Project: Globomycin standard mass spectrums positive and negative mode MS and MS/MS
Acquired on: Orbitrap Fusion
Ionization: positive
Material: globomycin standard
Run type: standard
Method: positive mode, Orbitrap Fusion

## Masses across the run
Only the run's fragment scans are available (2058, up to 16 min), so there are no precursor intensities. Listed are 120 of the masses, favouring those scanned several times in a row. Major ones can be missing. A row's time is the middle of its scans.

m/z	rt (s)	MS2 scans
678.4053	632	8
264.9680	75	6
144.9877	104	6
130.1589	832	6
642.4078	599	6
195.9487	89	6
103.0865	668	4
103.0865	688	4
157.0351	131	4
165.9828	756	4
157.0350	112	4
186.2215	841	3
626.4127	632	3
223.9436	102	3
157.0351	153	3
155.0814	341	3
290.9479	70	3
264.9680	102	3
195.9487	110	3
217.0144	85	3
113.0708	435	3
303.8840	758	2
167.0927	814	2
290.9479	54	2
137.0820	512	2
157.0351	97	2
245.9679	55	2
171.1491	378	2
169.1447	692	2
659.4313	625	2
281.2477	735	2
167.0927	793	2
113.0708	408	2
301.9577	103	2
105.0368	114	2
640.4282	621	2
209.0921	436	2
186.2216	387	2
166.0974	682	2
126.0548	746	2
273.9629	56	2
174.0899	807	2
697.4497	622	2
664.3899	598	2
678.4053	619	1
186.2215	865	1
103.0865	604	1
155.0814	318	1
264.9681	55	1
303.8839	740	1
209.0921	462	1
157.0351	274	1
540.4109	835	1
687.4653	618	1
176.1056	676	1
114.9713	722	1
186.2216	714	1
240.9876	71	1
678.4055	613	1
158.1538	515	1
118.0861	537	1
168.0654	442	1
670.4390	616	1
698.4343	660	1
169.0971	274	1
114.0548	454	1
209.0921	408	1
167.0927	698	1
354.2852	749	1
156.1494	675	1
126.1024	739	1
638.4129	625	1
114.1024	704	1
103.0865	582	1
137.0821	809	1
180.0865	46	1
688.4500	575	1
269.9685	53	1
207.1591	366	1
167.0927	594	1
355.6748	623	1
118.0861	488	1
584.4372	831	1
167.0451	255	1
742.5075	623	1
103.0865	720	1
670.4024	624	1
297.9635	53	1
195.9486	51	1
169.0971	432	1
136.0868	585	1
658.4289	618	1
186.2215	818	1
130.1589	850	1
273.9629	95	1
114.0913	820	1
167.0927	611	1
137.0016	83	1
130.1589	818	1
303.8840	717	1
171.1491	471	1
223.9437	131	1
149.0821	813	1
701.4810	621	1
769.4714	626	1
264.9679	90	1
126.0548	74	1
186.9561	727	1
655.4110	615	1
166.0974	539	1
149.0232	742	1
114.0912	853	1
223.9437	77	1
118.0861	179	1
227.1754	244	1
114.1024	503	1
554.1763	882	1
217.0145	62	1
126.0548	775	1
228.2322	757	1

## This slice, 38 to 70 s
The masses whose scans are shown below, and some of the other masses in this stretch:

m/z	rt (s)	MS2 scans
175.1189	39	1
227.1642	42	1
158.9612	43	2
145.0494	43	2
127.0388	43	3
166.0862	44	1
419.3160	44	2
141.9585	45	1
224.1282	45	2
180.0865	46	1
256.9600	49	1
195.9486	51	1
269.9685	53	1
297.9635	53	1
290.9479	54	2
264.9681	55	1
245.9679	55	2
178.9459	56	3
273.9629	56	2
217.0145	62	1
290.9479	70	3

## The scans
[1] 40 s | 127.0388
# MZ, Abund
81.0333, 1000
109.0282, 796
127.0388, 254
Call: The ion is C6H7O3+.
Assigned peaks:
  127.0388 C6H7O3+ (precursor)
  109.0282 C6H5O2+ loss of H2O
  81.0333 C5H5O+ loss of CH2O2

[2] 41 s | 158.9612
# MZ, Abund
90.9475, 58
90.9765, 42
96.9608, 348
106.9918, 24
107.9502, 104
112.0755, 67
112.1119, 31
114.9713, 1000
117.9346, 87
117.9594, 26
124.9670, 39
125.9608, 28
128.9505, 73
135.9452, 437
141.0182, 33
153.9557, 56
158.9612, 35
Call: Likely inorganic or metal-containing ion.

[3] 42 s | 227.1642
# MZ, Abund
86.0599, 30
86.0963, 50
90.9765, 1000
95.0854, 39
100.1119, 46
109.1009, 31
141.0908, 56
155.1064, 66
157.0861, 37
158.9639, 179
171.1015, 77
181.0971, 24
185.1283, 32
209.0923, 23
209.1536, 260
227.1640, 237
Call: C13H23O3+; most likely C13H22O3 as [M+H]+. No structure assigned. Much of the strong signal is not assigned to this ion.

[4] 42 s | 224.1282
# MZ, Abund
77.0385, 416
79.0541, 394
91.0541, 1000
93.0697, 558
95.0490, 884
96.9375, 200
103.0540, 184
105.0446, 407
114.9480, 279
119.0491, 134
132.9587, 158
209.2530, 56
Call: The ion is C12H18NO3+.
Assigned peaks:
  119.0491 C8H7O+ loss of C4H11NO2
  103.0540 C8H7+ loss of C4H11NO3
  95.0490 C6H7O+ loss of C6H11NO2
  93.0697 C7H9+ loss of C5H9NO3
  91.0541 C7H7+ loss of C5H11NO3
  79.0541 C6H7+ loss of C6H11NO3
  77.0385 C6H5+ loss of C6H13NO3

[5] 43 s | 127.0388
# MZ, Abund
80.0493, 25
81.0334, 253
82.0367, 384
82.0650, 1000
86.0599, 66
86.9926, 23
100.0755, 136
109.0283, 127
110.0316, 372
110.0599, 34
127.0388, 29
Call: The ion is C6H7O3+. Much of the strong signal is not assigned to this ion.

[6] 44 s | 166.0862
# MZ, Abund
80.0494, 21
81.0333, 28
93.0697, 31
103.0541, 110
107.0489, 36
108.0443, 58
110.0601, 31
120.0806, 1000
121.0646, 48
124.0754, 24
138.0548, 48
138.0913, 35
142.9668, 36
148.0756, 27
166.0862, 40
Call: [M+H]+ of C9H11NO2; best candidate, uncertain: Phenylalanine, NC(Cc1ccccc1)C(=O)O.
Assigned peaks:
  166.0862 C9H12NO2+ (precursor)
  138.0548 C7H8NO2+ loss of C2H4
  121.0646 C8H9O+ loss of CH3NO
  120.0806 C8H10N+ loss of CH2O2
  108.0443 C6H6NO+ loss of C3H6O
  103.0541 C8H7+ loss of CH5NO2
Ranked candidates for C9H11NO2 [M+H]+:
  0.67 Phenylalanine, NC(Cc1ccccc1)C(=O)O
  0.33 none of these

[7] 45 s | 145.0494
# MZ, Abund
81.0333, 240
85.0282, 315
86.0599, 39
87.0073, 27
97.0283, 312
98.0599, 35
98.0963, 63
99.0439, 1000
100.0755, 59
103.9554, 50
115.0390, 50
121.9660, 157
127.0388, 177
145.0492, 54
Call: The ion is C6H9O4+.
Assigned peaks:
  145.0492 C6H9O4+ (precursor)
  127.0388 C6H7O3+ loss of H2O
  115.0390 C5H7O3+ loss of CH2O
  99.0439 C5H7O2+ loss of CH2O2
  97.0283 C5H5O2+ loss of CH4O2
  85.0282 C4H5O2+ loss of C2H4O2
  81.0333 C5H5O+ loss of CH2O2 + H2O

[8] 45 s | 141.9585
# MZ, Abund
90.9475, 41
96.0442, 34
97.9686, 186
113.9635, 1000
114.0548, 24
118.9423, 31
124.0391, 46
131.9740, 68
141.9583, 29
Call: Likely inorganic or metal-containing ion.

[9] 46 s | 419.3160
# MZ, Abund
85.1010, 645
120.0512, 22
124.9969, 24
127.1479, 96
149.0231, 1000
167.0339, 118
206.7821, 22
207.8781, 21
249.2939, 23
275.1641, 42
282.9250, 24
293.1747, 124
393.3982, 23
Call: Likely Diisononyl phthalate, CC(C)CCCCCCOC(=O)c1ccccc1C(=O)OCCCCCCC(C)C or a close isomer (C26H42O4, [M+H]+). Class: Benzene and substituted derivatives.
Assigned peaks:
  293.1747 C17H25O4+ loss of C9H18
  275.1641 C17H23O3+ loss of C9H20O
  167.0339 C8H7O4+
  149.0231 C8H5O3+
  127.1479 C9H19+
  85.1010 C6H13+
Ranked candidates for C26H42O4 [M+H]+:
  0.36 Diisononyl phthalate, CC(C)CCCCCCOC(=O)c1ccccc1C(=O)OCCCCCCC(C)C
  0.08 Bis(3,5,5-trimethylhexyl) phthalate, CC(CCOC(=O)c1ccccc1C(=O)OCCC(C)CC(C)(C)C)CC(C)(C)C
  0.56 none of these

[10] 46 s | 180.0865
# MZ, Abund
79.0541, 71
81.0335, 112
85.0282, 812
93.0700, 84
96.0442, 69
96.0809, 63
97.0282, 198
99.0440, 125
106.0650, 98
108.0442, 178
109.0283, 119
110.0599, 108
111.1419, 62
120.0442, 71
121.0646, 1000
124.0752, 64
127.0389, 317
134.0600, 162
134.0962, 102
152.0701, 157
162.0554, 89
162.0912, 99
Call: C6H14NO5+; most likely C6H13NO5 as [M+H]+. No structure assigned.
Assigned peaks:
  127.0389 C6H7O3+ loss of 2 H2O + NH3
  109.0283 C6H5O2+
  108.0442 C6H6NO+
  99.0440 C5H7O2+
  97.0282 C5H5O2+
  96.0442 C5H6NO+
  85.0282 C4H5O2+
  81.0335 C5H5O+

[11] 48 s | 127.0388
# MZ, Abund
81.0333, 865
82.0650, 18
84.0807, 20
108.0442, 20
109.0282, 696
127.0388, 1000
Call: The ion is C6H7O3+. Class: Phenols.
Assigned peaks:
  127.0388 C6H7O3+ (precursor)
  109.0282 C6H5O2+ loss of H2O
  81.0333 C5H5O+ loss of CH2O2

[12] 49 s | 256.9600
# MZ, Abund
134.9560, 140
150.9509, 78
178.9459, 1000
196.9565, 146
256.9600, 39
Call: Likely inorganic or metal-containing ion.

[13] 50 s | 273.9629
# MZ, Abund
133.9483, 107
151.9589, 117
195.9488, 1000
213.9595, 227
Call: Ion formula probably C5H6FKN5OS2+.

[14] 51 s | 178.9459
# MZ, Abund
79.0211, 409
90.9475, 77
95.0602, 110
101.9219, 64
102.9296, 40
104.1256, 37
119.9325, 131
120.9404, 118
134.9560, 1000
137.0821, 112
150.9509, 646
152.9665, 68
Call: Likely inorganic or metal-containing ion.

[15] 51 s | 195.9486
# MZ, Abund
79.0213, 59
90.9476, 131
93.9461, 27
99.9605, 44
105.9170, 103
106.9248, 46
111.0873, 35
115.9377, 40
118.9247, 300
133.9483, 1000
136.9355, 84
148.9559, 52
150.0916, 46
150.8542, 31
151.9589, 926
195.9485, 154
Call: Likely inorganic or metal-containing ion.

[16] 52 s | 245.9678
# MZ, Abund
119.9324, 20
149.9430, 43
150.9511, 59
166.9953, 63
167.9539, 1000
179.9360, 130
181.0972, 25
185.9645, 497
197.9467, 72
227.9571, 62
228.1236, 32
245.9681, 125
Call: Likely inorganic or metal-containing ion.

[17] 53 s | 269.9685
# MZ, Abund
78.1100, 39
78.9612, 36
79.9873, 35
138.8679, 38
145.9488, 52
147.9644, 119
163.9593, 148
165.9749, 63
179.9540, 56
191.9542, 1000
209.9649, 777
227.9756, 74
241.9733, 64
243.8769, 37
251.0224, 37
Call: Likely inorganic or metal-containing ion.

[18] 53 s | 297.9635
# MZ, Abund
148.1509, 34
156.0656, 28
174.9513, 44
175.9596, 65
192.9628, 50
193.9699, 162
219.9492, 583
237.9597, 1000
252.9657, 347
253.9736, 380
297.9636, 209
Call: Likely inorganic or metal-containing ion.

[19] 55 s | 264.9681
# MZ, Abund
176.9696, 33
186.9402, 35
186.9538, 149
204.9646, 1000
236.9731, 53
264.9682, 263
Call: Likely inorganic or metal-containing ion.

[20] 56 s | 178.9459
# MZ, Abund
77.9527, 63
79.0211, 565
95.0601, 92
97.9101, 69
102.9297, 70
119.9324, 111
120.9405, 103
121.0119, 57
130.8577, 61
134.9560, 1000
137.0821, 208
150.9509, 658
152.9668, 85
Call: Likely inorganic or metal-containing ion.

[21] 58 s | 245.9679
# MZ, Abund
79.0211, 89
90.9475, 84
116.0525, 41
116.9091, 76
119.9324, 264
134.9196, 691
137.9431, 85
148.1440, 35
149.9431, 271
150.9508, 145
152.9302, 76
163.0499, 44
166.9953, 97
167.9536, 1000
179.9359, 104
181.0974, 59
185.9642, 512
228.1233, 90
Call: Likely inorganic or metal-containing ion.

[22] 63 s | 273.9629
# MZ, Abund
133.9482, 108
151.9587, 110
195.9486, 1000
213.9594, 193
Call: Ion formula probably C5H6FKN5OS2+.

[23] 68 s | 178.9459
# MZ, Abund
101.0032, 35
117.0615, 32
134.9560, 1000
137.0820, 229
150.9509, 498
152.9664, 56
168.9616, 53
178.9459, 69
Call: Likely inorganic or metal-containing ion.

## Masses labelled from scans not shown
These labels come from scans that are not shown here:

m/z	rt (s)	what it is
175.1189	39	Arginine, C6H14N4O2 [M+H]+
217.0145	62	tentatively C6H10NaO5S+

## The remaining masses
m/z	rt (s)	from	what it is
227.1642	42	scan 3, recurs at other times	probably C13H22O3 [M+H]+ (the spectrum may be mixed) (perhaps background, or a peak's tail)
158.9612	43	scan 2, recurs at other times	probably an inorganic or metal-containing ion (perhaps background, or a peak's tail)
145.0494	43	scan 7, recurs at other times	C6H9O4+ (perhaps background, or a peak's tail)
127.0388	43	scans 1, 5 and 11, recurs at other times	C6H7O3+ (perhaps background, or a peak's tail)
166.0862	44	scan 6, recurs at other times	tentatively Phenylalanine, C9H11NO2 [M+H]+ (perhaps background, or a peak's tail)
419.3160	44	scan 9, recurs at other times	likely Diisononyl phthalate or an isomer, C26H42O4 [M+H]+, usually a lab contaminant (perhaps background, or a peak's tail)
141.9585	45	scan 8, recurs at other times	probably an inorganic or metal-containing ion (perhaps background, or a peak's tail)
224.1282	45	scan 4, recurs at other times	C12H18NO3+ (perhaps background, or a peak's tail)
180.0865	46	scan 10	probably C6H13NO5 [M+H]+
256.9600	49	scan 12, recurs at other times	probably an inorganic or metal-containing ion (perhaps background, or a peak's tail)
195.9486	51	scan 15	probably an inorganic or metal-containing ion
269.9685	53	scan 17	probably an inorganic or metal-containing ion
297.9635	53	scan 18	probably an inorganic or metal-containing ion
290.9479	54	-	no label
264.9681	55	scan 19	probably an inorganic or metal-containing ion
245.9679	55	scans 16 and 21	probably an inorganic or metal-containing ion
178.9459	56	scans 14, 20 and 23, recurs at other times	probably an inorganic or metal-containing ion (perhaps background, or a peak's tail)
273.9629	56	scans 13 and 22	tentatively C5H6FKN5OS2+
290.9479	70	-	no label